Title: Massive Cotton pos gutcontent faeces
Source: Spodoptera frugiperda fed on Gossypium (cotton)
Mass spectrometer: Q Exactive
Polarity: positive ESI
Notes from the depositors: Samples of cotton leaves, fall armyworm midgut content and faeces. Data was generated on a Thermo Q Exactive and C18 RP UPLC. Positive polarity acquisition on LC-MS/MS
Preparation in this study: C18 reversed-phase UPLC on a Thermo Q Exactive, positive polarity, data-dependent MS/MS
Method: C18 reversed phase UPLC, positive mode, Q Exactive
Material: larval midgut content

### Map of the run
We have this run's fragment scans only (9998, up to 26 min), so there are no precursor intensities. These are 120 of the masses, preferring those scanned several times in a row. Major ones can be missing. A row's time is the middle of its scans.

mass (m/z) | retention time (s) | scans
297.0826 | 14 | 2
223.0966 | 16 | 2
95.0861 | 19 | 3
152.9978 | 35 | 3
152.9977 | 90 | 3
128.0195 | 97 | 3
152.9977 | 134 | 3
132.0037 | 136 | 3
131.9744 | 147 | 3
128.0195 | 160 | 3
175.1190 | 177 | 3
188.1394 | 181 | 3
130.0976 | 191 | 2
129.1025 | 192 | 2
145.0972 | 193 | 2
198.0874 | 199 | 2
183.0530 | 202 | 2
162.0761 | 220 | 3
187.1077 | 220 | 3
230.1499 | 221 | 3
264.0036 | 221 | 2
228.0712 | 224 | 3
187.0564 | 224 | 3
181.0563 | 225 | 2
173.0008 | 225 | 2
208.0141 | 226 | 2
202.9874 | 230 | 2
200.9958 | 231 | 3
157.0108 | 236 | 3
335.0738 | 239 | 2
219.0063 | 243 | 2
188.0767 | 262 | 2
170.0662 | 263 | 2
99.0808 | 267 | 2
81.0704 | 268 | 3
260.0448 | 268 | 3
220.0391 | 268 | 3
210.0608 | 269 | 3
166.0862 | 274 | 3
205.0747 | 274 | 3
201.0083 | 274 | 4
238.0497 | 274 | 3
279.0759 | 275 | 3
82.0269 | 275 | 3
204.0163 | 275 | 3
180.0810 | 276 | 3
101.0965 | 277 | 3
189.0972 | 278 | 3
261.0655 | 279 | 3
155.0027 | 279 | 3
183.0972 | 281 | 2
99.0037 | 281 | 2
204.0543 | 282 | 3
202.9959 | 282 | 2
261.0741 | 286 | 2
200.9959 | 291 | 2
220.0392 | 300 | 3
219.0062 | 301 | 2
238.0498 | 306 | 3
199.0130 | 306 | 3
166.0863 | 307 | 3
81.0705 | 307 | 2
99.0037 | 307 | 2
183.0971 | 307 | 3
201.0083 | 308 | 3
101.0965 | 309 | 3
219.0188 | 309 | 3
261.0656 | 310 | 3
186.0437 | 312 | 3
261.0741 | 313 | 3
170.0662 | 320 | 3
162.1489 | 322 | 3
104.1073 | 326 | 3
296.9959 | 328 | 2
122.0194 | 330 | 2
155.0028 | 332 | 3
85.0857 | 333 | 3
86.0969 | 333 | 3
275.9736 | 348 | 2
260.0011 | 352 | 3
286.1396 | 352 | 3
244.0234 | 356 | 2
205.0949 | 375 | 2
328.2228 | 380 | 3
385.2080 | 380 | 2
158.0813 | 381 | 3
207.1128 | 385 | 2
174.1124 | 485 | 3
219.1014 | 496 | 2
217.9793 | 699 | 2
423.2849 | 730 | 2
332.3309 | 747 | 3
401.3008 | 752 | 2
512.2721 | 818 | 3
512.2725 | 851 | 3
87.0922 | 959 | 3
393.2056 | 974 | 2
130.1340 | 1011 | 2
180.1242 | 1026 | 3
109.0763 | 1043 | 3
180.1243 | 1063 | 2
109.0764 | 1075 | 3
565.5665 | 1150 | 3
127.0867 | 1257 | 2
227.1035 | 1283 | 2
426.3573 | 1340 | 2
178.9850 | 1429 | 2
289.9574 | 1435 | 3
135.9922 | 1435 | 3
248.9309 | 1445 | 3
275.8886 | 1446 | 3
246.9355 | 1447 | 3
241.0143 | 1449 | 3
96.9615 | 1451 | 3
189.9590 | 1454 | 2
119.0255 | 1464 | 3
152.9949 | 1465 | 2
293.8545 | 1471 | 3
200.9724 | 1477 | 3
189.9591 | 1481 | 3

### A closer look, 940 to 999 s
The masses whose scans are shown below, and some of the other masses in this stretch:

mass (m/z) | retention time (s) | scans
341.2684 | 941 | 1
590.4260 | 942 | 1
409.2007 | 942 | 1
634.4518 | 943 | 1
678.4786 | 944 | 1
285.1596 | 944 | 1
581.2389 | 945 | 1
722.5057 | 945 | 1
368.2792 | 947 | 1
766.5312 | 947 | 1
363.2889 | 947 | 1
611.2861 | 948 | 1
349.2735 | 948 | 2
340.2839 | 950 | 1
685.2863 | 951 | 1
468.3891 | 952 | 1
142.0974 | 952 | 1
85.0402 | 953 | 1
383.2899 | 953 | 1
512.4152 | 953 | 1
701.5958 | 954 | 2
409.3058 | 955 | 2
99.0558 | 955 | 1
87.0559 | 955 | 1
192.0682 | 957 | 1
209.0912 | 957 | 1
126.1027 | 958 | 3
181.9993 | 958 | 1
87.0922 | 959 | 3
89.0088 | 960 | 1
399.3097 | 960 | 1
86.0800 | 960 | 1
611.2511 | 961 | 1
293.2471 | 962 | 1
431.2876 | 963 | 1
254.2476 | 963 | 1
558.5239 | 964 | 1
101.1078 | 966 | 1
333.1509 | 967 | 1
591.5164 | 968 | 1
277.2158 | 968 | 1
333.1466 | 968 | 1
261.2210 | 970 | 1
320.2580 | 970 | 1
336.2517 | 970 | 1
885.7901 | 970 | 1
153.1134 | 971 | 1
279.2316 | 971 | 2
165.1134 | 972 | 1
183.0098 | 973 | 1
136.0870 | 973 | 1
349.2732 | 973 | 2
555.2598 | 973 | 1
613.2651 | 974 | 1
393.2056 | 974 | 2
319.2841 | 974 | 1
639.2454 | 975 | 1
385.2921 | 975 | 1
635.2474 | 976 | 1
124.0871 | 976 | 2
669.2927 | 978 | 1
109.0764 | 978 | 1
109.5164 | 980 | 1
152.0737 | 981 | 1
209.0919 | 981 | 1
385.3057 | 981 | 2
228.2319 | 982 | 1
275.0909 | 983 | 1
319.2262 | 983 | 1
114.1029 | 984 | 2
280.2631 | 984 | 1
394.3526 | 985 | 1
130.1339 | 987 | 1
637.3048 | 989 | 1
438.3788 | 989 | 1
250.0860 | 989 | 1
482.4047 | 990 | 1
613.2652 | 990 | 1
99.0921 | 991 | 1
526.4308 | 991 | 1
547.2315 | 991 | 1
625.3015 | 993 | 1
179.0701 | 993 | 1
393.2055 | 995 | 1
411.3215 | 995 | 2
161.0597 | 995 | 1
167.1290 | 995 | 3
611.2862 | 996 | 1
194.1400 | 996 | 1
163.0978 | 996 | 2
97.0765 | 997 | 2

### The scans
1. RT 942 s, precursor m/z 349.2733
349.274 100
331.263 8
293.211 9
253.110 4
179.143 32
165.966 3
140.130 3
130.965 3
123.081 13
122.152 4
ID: Ion C22H37O3+, likely [M+H]+ of C22H36O3; structure open.
Chance of each structure for C22H36O3 [M+H]+: 12,15-Epoxy-13,14-dimethyleicosa-10,12,14-trienoic acid, CCCCCc1oc(C=CCCCCCCCCC(=O)O)c(C)c1C: 36% | other: 64%
Peaks: 349.274 precursor | 293.211 C18H29O3+ (loss of C4H8) | 179.143 C12H19O+ (loss of C10H18O2) | 123.081 C8H11O+

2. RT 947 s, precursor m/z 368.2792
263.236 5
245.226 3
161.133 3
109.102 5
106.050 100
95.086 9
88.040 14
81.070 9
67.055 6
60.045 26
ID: Composition C21H38NO4+; not identified further. Likely class: Carboxylic acids and derivatives.
Peaks: 109.102 C8H13+ | 106.050 C3H8NO3+ | 95.086 C7H11+ | 88.040 C3H6NO2+ | 81.070 C6H9+ | 67.055 C5H7+ | 60.045 C2H6NO+

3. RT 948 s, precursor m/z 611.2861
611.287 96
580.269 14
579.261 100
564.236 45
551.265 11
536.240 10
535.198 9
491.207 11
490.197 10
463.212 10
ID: Ion C35H39N4O6+, likely [M+H]+ of C35H38N4O6; structure open. Likely class: Tetrapyrroles and derivatives.
Chance of each structure for C35H38N4O6 [M+H]+: CCC1c2cc3[nH]c4c(c3C)C(=O)C(C(=O)OC)c4c3nc(cc4[nH]c(cc(n2)C1C)c(C(C)=O)c4C)C(C)C3CCC(=O)O: 6% | C=Cc1c2[nH]c(c1C)C=C1NC(C3=c4[nH]c(c(C)c4C(=O)C3C(=O)OC)=Cc3[nH]c(c(=CO)c3CC)=C2)C(CCC(=O)O)C1C: 5% | other: 89%
Peaks: 611.287 precursor | 580.269 C34H36N4O5+• | 579.261 C34H35N4O5+ (loss of CH4O) | 564.236 C33H32N4O5+• | 551.265 C33H35N4O4+ (loss of C2H4O2) | 490.197 C27H28N3O6+ (loss of C8H11N)

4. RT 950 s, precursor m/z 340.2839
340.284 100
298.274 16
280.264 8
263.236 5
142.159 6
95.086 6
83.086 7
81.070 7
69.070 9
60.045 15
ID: Composition C20H38NO3+; not identified further.
Peaks: 340.284 precursor | 298.274 C18H36NO2+ (loss of C2H2O) | 280.264 C18H34NO+ (loss of C2H4O2) | 142.159 C9H20N+ (loss of C11H18O3) | 95.086 C7H11+ | 83.086 C6H11+ | 81.070 C6H9+ | 69.070 C5H9+ | 60.045 C2H6NO+

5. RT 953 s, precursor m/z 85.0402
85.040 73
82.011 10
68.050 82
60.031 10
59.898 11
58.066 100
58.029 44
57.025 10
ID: Mass differences fit HCN to 58.029. Small ions: 58.029 C2H4NO+. No confident formula. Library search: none.

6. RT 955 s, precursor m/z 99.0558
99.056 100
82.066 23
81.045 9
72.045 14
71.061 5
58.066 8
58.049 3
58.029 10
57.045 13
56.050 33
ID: Ion C4H7N2O+, likely [M+H]+ of C4H6N2O; structure open.
Peaks: 99.056 precursor | 81.045 C4H5N2+ (loss of H2O) | 72.045 C3H6NO+ (loss of HCN) | 71.061 C3H7N2+ (loss of CO) | 58.029 C2H4NO+ (loss of C2H3N) | 57.045 C2H5N2+ (loss of C2H2O) | 56.050 C3H6N+ (loss of HNCO)

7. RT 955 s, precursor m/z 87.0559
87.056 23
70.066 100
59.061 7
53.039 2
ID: Small ions: 59.061 C2H7N2+. No confident formula. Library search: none.

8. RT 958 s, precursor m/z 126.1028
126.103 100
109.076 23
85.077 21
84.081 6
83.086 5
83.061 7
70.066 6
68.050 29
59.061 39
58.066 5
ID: Composition C6H12N3+; not identified further.
Peaks: 126.103 precursor | 109.076 C6H9N2+ (loss of NH3) | 85.077 C4H9N2+ (loss of C2H3N) | 84.081 C5H10N+ (loss of CH2N2) | 83.061 C4H7N2+ (loss of C2H5N) | 70.066 C4H8N+ (loss of C2H4N2) | 68.050 C4H6N+ (loss of C2H6N2) | 59.061 C2H7N2+ (loss of C4H5N) | 58.066 C3H8N+ (loss of C3H4N2)

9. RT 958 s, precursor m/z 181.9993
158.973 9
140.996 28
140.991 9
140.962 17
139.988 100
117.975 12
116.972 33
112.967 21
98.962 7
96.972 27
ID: Reads as inorganic or metal-containing ion.

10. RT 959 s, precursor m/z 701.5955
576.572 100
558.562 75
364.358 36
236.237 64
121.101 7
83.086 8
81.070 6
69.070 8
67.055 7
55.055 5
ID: Small ions: 121.101 C9H13+, 83.086 C6H11+, 81.070 C6H9+, 69.070 C5H9+, 67.055 C5H7+, 55.055 C4H7+. Candidate ion formulas, none certain: C40H82N2O5P+ 0.29. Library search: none.

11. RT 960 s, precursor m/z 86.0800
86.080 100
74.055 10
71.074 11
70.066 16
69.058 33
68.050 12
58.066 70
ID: No confident formula. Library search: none.

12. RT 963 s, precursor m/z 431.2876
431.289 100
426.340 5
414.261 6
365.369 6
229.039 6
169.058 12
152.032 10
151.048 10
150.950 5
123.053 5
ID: Best ion formula, uncertain: C23H40N2NaO4+.

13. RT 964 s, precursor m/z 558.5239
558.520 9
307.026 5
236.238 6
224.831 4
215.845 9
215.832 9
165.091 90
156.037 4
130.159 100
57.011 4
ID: Best ion formula, uncertain: C37H68NO2+.
Chance of each structure for C37H64O2 [M+NH4]+: CCCCCCCC(=O)OC1CCC2(C)C(=CCC3C2CCC2(C)C(C(C)CCC(CC)C(C)C)CCC32)C1: 12% | CCCCCCCCC(=O)OC1CCC2(C)C(=CCC3C2CCC2(C)C(C(C)CCC(C)C(C)C)CCC32)C1: 3% | other: 85%
Peaks: 558.520 precursor | 236.238 C16H30N+ | 165.091 C10H13O2+ | 130.159 C8H20N+

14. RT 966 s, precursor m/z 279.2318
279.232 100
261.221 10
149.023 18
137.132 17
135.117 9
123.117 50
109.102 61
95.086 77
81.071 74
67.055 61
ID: Composition C18H31O2+; not identified further. Likely class: Fatty Acyls.
Peaks: 279.232 precursor | 137.132 C10H17+ (loss of C8H14O2) | 135.117 C10H15+ (loss of C8H16O2) | 123.117 C9H15+ (loss of C9H16O2) | 109.102 C8H13+ (loss of C10H18O2) | 95.086 C7H11+ (loss of C11H20O2) | 81.071 C6H9+ (loss of C12H22O2) | 67.055 C5H7+

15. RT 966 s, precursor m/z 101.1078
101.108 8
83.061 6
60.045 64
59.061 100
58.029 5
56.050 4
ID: Ion C5H13N2+, likely [M+H]+ of C5H12N2; structure open.
Peaks: 101.108 precursor | 59.061 C2H7N2+ (loss of C3H6) | 56.050 C3H6N+ (loss of C2H7N)

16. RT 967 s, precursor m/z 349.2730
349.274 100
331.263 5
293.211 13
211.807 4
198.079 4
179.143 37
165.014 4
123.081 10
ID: Composition C22H37O3+; not identified further.
Peaks: 349.274 precursor | 331.263 C22H35O2+ (loss of H2O) | 293.211 C18H29O3+ (loss of C4H8) | 179.143 C12H19O+ (loss of C10H18O2) | 123.081 C8H11O+

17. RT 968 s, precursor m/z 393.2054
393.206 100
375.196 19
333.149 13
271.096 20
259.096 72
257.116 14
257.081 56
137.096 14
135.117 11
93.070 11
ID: Composition C25H29O4+; not identified further.
Peaks: 393.206 precursor | 375.196 C25H27O3+ (loss of H2O) | 333.149 C22H21O3+ (loss of C3H8O) | 271.096 C16H15O4+ (loss of C9H14) | 259.096 C15H15O4+ (loss of C10H14) | 257.081 C15H13O4+ (loss of C10H16) | 137.096 C9H13O+ | 135.117 C10H15+ | 93.070 C7H9+

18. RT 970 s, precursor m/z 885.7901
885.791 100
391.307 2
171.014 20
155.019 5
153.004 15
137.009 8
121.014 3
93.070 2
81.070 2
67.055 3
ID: Small ions: 93.070 C7H9+, 81.070 C6H9+, 67.055 C5H7+. No confident formula. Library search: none.

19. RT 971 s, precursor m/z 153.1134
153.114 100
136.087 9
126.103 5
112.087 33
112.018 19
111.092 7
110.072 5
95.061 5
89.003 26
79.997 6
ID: Composition C7H13N4+; not identified further.
Peaks: 153.114 precursor | 136.087 C7H10N3+ (loss of NH3) | 126.103 C6H12N3+ (loss of HCN) | 112.087 C5H10N3+ (loss of C2H3N) | 111.092 C6H11N2+ (loss of CH2N2) | 110.072 C5H8N3+ (loss of C2H5N) | 95.061 C5H7N2+ (loss of C2H6N2)

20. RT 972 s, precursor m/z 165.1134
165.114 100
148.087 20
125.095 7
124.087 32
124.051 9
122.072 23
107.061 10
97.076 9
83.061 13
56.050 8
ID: Composition C8H13N4+; not identified further.
Peaks: 165.114 precursor | 148.087 C8H10N3+ (loss of NH3) | 124.087 C6H10N3+ (loss of C2H3N) | 122.072 C6H8N3+ (loss of C2H5N) | 107.061 C6H7N2+ (loss of C2H6N2) | 97.076 C5H9N2+ (loss of C3H4N2) | 83.061 C4H7N2+ (loss of C4H6N2) | 56.050 C3H6N+ (loss of C5H7N3)

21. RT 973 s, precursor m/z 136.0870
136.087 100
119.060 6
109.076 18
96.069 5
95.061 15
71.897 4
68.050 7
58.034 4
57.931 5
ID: Composition C7H10N3+; not identified further.
Peaks: 136.087 precursor | 119.060 C7H7N2+ (loss of NH3) | 109.076 C6H9N2+ (loss of HCN) | 95.061 C5H7N2+ (loss of C2H3N) | 68.050 C4H6N+ (loss of C3H4N2)

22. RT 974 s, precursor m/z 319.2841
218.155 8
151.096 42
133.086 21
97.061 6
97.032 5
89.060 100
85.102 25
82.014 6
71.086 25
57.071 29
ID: Putatively Triethylene Glycol Monododecyl Ether (C18H38O4, [M+H]+): CCCCCCCCCCCCOCCOCCOCCO The spectrum does not place double bonds or branches.
Peaks: 151.096 C6H15O4+ (loss of C12H24) | 85.102 C6H13+ | 71.086 C5H11+ | 57.071 C4H9+

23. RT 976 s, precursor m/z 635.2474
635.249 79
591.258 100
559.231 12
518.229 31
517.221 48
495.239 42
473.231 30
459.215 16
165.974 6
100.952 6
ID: Mass differences fit CO2 to 591.258. No confident formula. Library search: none.

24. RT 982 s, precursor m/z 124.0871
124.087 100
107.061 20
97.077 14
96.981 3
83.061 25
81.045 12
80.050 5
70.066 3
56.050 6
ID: Composition C6H10N3+; not identified further.
Peaks: 124.087 precursor | 107.061 C6H7N2+ (loss of NH3) | 97.077 C5H9N2+ (loss of HCN) | 83.061 C4H7N2+ (loss of C2H3N) | 81.045 C4H5N2+ (loss of C2H5N) | 80.050 C5H6N+ (loss of CH4N2) | 70.066 C4H8N+ (loss of C2H2N2) | 56.050 C3H6N+ (loss of C3H4N2)

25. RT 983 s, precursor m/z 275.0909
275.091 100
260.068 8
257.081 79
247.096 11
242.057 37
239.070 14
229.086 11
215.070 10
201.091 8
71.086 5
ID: Formula only (level 4): C15H14O5, [M+H]+.
Peaks: 275.091 precursor | 260.068 C14H12O5+• | 257.081 C15H13O4+ (loss of H2O) | 247.096 C14H15O4+ (loss of CO) | 242.057 C14H10O4+• | 239.070 C15H11O3+ (loss of 2 H2O) | 229.086 C14H13O3+ (loss of CH2O2) | 215.070 C13H11O3+ (loss of C2H4O2) | 201.091 C13H13O2+ (loss of C2H2O3)

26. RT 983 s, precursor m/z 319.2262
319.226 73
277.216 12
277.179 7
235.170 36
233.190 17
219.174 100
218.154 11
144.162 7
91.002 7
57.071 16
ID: Composition C20H31O3+; not identified further.
Peaks: 319.226 precursor | 277.216 C18H29O2+ (loss of C2H2O) | 235.170 C15H23O2+ (loss of C5H8O) | 233.190 C16H25O+ (loss of C4H6O2) | 219.174 C15H23O+ (loss of C5H8O2) | 57.071 C4H9+

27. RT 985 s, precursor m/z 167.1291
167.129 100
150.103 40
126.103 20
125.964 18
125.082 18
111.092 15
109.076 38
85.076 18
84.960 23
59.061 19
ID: Composition C8H15N4+; not identified further.
Peaks: 167.129 precursor | 150.103 C8H12N3+ (loss of NH3) | 126.103 C6H12N3+ (loss of C2H3N) | 125.082 C5H9N4+ (loss of C3H6) | 111.092 C6H11N2+ (loss of C2H4N2) | 109.076 C6H9N2+ (loss of C2H6N2) | 85.076 C4H9N2+ (loss of C4H6N2) | 59.061 C2H7N2+ (loss of C6H8N2)

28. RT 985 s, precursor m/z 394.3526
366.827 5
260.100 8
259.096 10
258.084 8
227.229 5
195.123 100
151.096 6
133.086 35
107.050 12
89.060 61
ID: Ion C21H48NO5+, likely [M+NH4]+ of C21H44O5; structure open. Likely class: Organooxygen compounds.
Chance of each structure for C21H44O5 [M+NH4]+: 2-[2-[2-(2-tridecoxyethoxy)ethoxy]ethoxy]ethanol, CCCCCCCCCCCCCOCCOCCOCCOCCO: 13% | 2-[2-[2-(2-tridecan-7-yloxyethoxy)ethoxy]ethoxy]ethanol, CCCCCCC(CCCCCC)OCCOCCOCCOCCO: 6% | CCCCCCCCCCCC(C)OCCOCCOCCOCCO (in silico): 4% | other: 77%
Peaks: 195.123 C8H19O5+ (loss of C13H29N) | 151.096 C6H15O4+ | 107.050 C7H7O+

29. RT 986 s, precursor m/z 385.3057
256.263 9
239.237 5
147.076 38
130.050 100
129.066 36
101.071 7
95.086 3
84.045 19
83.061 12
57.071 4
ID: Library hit: Gln-C16:0; C21H40N2O4; [M+H]+; CCCCCCCCCCCCCCCC(=O)NC(CCC(N)=O)C(=O)O. The spectrum does not place double bonds or branches.
Peaks: 256.263 C16H34NO+ (loss of C5H7NO3) | 239.237 C16H31O+ (loss of C5H10N2O3) | 147.076 C5H11N2O3+ | 130.050 C5H8NO3+ | 129.066 C5H9N2O2+ | 101.071 C4H9N2O+ | 95.086 C7H11+ | 84.045 C4H6NO+ | 83.061 C4H7N2+

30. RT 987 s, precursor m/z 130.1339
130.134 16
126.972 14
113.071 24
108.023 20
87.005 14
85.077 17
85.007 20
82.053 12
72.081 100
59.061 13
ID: Ion C6H16N3+, likely [M+H]+ of C6H15N3; structure open. Likely class: Organonitrogen compounds.
Chance of each structure for C6H15N3 [M+H]+: N'-(4-aminobutyl)ethanimidamide, CC(N)=NCCCCN (in silico): 8% | N=CCNCCCCN (in silico): 4% | other: 88%
Peaks: 130.134 precursor | 85.077 C4H9N2+ (loss of C2H7N) | 72.081 C4H10N+ (loss of C2H6N2) | 59.061 C2H7N2+ (loss of C4H9N)

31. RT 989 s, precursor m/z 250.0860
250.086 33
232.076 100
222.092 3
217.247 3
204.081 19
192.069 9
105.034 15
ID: [M+H]+ of C16H11NO2; best candidate, uncertain: 2-Cyano-3,3-diphenylacrylic acid, N#CC(C(=O)O)=C(c1ccccc1)c1ccccc1.
Chance of each structure for C16H11NO2 [M+H]+: 2-Cyano-3,3-diphenylacrylic acid, N#CC(C(=O)O)=C(c1ccccc1)c1ccccc1: 67% | other: 33%
Peaks: 250.086 precursor | 232.076 C16H10NO+ (loss of H2O) | 204.081 C15H10N+ (loss of CH2O2) | 105.034 C7H5O+ (loss of C9H7NO)

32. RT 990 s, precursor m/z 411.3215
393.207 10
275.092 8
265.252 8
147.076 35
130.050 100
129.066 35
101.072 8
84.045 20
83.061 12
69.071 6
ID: Ion C23H43N2O4+, likely [M+H]+ of C23H42N2O4; structure open. Likely class: Carboxylic acids and derivatives.
Peaks: 147.076 C5H11N2O3+ | 130.050 C5H8NO3+ | 129.066 C5H9N2O2+ | 101.072 C4H9N2O+ | 84.045 C4H6NO+ | 83.061 C4H7N2+ | 69.071 C5H9+

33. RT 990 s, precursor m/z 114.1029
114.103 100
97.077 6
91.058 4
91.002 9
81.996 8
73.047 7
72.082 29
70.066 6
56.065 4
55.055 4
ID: Composition C5H12N3+; not identified further.
Chance of each structure for C5H11N3 [M+H]+: pyrrolidine-1-carboximidamide, N=C(N)N1CCCC1: 16% | 4,5-dimethyl-4,5-dihydro-1H-imidazol-2-amine, CC1N=C(N)NC1C: 3% | 4,5,6,7-tetrahydro-1H-1,3-diazepin-2-amine, NC1=NCCCCN1: 3% | other: 78%
Peaks: 114.103 precursor | 97.077 C5H9N2+ (loss of NH3) | 72.082 C4H10N+ (loss of CH2N2) | 70.066 C4H8N+ (loss of CH4N2) | 55.055 C4H7+ (loss of CH5N3)

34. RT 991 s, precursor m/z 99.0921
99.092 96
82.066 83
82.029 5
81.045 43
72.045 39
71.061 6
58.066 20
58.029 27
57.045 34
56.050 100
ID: Composition C5H11N2+; not identified further.
Peaks: 99.092 precursor | 82.066 C5H8N+ (loss of NH3) | 71.061 C3H7N2+ (loss of C2H4) | 58.066 C3H8N+ (loss of C2H3N) | 57.045 C2H5N2+ (loss of C3H6) | 56.050 C3H6N+ (loss of C2H5N)

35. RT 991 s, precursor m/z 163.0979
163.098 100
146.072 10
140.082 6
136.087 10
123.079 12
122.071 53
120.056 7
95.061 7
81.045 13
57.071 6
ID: Composition C8H11N4+; not identified further.
Peaks: 163.098 precursor | 146.072 C8H8N3+ (loss of NH3) | 136.087 C7H10N3+ (loss of HCN) | 123.079 C6H9N3+• | 122.071 C6H8N3+ (loss of C2H3N) | 120.056 C6H6N3+ (loss of C2H5N) | 95.061 C5H7N2+ (loss of C3H4N2) | 81.045 C4H5N2+ (loss of C4H6N2) | 57.071 C4H9+ (loss of C4H2N4)

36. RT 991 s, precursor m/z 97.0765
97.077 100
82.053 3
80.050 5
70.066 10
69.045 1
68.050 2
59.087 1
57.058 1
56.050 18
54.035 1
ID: Composition C5H9N2+; not identified further.
Peaks: 97.077 precursor | 80.050 C5H6N+ (loss of NH3) | 70.066 C4H8N+ (loss of HCN) | 69.045 C3H5N2+ (loss of C2H4) | 68.050 C4H6N+ (loss of CH3N) | 56.050 C3H6N+ (loss of C2H3N) | 54.035 C3H4N+ (loss of C2H5N)

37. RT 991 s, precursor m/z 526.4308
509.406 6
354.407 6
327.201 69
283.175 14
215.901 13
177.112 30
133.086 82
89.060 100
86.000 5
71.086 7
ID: Ion C27H60NO8+, likely [M+NH4]+ of C27H56O8; structure open. Likely class: Organooxygen compounds.
Chance of each structure for C27H56O8 [M+NH4]+: CCCCCCCCCCCCCOCCOCCOCCOCCOCCOCCOCCO: 19% | CCCCCCCCCCCC(C)OCCOCCOCCOCCOCCOCCOCCO (in silico): 10% | other: 71%
Peaks: 509.406 C27H57O8+ (loss of NH3) | 327.201 C14H31O8+ (loss of C13H29N) | 283.175 C12H27O7+ | 71.086 C5H11+

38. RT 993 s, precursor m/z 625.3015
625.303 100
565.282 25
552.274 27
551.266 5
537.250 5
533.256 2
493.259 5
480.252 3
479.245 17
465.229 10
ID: Ion C36H41N4O6+, likely [M+H]+ of C36H40N4O6; structure open. Likely class: Tetrapyrroles and derivatives.
Chance of each structure for C36H40N4O6 [M+H]+: COC(=O)CCC1=C(C)c2cc3[nH]c(cc3C)cc3[nH]c(cc4nc(cc1n2)C(CCC(=O)OC)=C4C)c(CCC(=O)OC)c3C: 10% | COC(=O)CCC1=C(C)c2cc3[nH]c(cc4[nH]c(cc5nc(cc1n2)C(CCC(=O)OC)=C5C)c(=C(C)O)c4C)c(=C(C)O)c3C: 3% | other: 87%
Peaks: 625.303 precursor | 565.282 C34H37N4O4+ (loss of C2H4O2) | 552.274 C33H36N4O4+• | 551.266 C33H35N4O4+ (loss of C3H6O2) | 537.250 C32H33N4O4+ (loss of C4H8O2) | 533.256 C33H33N4O3+ (loss of C3H8O3) | 480.252 C27H34N3O5+ (loss of C9H7NO)

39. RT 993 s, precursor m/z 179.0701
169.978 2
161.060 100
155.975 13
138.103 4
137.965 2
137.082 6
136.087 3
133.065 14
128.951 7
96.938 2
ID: Ion C10H11O3+, likely [M+H]+ of C10H10O3; structure open. This scan alone may not settle the call.
Chance of each structure for C10H10O3 [M+H]+: Mellein, CC1Cc2cccc(O)c2C(=O)O1: 12% | 4-Methoxycinnamic acid, COc1ccc(C=CC(=O)O)cc1: 5% | other: 83%
Peaks: 161.060 C10H9O2+ (loss of H2O) | 133.065 C9H9O+ (loss of CH2O2)

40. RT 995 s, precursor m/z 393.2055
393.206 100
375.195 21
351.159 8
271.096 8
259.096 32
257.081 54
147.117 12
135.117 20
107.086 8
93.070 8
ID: Composition C25H29O4+; not identified further.
Peaks: 393.206 precursor | 375.195 C25H27O3+ (loss of H2O) | 351.159 C22H23O4+ (loss of C3H6) | 271.096 C16H15O4+ (loss of C9H14) | 259.096 C15H15O4+ (loss of C10H14) | 257.081 C15H13O4+ (loss of C10H16) | 147.117 C11H15+ | 135.117 C10H15+ | 107.086 C8H11+ | 93.070 C7H9+

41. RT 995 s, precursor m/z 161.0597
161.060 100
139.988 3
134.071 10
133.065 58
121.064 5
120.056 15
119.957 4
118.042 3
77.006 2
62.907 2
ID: Composition C10H9O2+; not identified further.
Chance of each structure for C10H10O3 [M+H-H2O]+: 4-Methoxycinnamic acid, COc1ccc(C=CC(=O)O)cc1: 18% | other: 82%
Peaks: 161.060 precursor | 133.065 C9H9O+ (loss of CO)

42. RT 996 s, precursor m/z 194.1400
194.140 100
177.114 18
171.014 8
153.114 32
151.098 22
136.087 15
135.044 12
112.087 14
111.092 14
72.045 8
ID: Composition C9H16N5+; not identified further.
Peaks: 194.140 precursor | 153.114 C7H13N4+ (loss of C2H3N) | 151.098 C7H11N4+ (loss of C2H5N) | 136.087 C7H10N3+ (loss of C2H6N2) | 112.087 C5H10N3+ (loss of C4H6N2) | 111.092 C6H11N2+ (loss of C3H5N3)

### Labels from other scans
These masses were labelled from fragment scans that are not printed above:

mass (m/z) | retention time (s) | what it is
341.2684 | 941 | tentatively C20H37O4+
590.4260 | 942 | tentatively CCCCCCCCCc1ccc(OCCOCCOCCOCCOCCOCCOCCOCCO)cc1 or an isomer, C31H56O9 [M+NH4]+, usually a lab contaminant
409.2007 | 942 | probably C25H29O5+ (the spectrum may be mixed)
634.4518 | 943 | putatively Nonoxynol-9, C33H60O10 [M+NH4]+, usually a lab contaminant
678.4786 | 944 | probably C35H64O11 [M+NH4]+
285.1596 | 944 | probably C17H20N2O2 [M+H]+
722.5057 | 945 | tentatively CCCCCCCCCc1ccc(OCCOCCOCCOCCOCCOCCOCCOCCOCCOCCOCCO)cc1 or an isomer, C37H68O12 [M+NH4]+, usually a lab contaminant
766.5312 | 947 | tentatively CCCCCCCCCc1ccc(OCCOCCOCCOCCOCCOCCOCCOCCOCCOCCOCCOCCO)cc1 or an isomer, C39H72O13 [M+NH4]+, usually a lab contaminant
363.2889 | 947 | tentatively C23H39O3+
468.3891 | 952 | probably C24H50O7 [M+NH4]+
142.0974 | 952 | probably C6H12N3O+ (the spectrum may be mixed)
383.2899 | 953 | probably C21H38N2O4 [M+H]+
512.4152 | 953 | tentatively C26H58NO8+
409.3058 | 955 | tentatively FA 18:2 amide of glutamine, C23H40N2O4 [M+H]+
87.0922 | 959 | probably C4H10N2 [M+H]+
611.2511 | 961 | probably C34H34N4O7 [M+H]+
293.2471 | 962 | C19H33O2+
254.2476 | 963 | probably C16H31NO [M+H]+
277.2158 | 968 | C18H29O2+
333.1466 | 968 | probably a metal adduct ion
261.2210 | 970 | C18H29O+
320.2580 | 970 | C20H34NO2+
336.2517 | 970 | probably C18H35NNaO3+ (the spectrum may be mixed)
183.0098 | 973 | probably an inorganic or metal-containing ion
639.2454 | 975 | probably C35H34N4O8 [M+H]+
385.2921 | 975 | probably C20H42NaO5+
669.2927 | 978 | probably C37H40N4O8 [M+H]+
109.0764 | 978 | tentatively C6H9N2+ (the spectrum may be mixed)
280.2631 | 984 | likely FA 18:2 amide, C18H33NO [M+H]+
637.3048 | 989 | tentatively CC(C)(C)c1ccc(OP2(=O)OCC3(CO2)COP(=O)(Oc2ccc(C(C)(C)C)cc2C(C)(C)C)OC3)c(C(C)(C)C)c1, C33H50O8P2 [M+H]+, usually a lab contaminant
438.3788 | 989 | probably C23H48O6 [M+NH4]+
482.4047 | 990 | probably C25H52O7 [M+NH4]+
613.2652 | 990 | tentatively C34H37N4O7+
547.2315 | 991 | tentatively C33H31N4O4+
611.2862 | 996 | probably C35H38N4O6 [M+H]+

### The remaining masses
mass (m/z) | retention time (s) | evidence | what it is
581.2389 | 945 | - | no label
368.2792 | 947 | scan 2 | C21H38NO4+
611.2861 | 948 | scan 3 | probably C35H38N4O6 [M+H]+
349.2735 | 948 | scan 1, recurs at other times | probably C22H36O3 [M+H]+ (perhaps background, or a peak's tail)
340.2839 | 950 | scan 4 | C20H38NO3+
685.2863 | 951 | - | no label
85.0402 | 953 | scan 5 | no label
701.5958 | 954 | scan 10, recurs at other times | no label (perhaps background, or a peak's tail)
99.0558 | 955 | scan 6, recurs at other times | probably C4H6N2O [M+H]+ (perhaps background, or a peak's tail)
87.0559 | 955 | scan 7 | no label
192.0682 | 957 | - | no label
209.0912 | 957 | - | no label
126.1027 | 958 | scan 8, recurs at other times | C6H12N3+ (perhaps background, or a peak's tail)
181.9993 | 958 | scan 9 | probably an inorganic or metal-containing ion
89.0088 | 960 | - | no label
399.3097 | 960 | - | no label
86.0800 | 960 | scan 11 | no label
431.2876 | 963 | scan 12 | tentatively C23H40N2NaO4+
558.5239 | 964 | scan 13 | tentatively C37H68NO2+
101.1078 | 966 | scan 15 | probably C5H12N2 [M+H]+
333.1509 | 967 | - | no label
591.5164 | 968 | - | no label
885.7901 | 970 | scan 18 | no label
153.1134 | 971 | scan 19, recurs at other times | C7H13N4+ (perhaps background, or a peak's tail)
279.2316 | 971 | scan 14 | C18H31O2+
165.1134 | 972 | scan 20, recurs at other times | C8H13N4+ (perhaps background, or a peak's tail)
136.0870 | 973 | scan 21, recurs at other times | C7H10N3+ (perhaps background, or a peak's tail)
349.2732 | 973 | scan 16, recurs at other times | C22H37O3+ (perhaps background, or a peak's tail)
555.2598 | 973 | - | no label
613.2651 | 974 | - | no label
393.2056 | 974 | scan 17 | C25H29O4+
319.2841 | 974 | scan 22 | putatively Triethylene Glycol Monododecyl Ether or an isomer, C18H38O4 [M+H]+, usually a lab contaminant
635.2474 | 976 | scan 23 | no label
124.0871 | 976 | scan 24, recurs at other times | C6H10N3+ (perhaps background, or a peak's tail)
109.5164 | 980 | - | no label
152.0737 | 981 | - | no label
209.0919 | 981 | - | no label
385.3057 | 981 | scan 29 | putatively Gln-C16:0 or an isomer, C21H40N2O4 [M+H]+
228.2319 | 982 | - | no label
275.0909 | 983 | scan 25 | probably C15H14O5 [M+H]+
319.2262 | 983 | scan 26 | C20H31O3+
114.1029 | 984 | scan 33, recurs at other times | C5H12N3+ (perhaps background, or a peak's tail)
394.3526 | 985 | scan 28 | probably C21H44O5 [M+NH4]+
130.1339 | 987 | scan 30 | probably C6H15N3 [M+H]+
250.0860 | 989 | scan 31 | tentatively 2-Cyano-3,3-diphenylacrylic acid, C16H11NO2 [M+H]+
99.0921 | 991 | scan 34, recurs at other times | C5H11N2+ (perhaps background, or a peak's tail)
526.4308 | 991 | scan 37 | probably C27H56O8 [M+NH4]+
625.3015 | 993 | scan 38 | probably C36H40N4O6 [M+H]+
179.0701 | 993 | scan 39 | probably C10H10O3 [M+H]+
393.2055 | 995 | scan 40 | C25H29O4+
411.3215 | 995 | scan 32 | probably C23H42N2O4 [M+H]+
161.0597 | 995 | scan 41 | C10H9O2+
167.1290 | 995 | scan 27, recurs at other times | C8H15N4+ (perhaps background, or a peak's tail)
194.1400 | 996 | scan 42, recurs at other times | C9H16N5+ (perhaps background, or a peak's tail)
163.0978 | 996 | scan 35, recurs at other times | C8H11N4+ (perhaps background, or a peak's tail)
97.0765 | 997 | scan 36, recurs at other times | C5H9N2+ (perhaps background, or a peak's tail)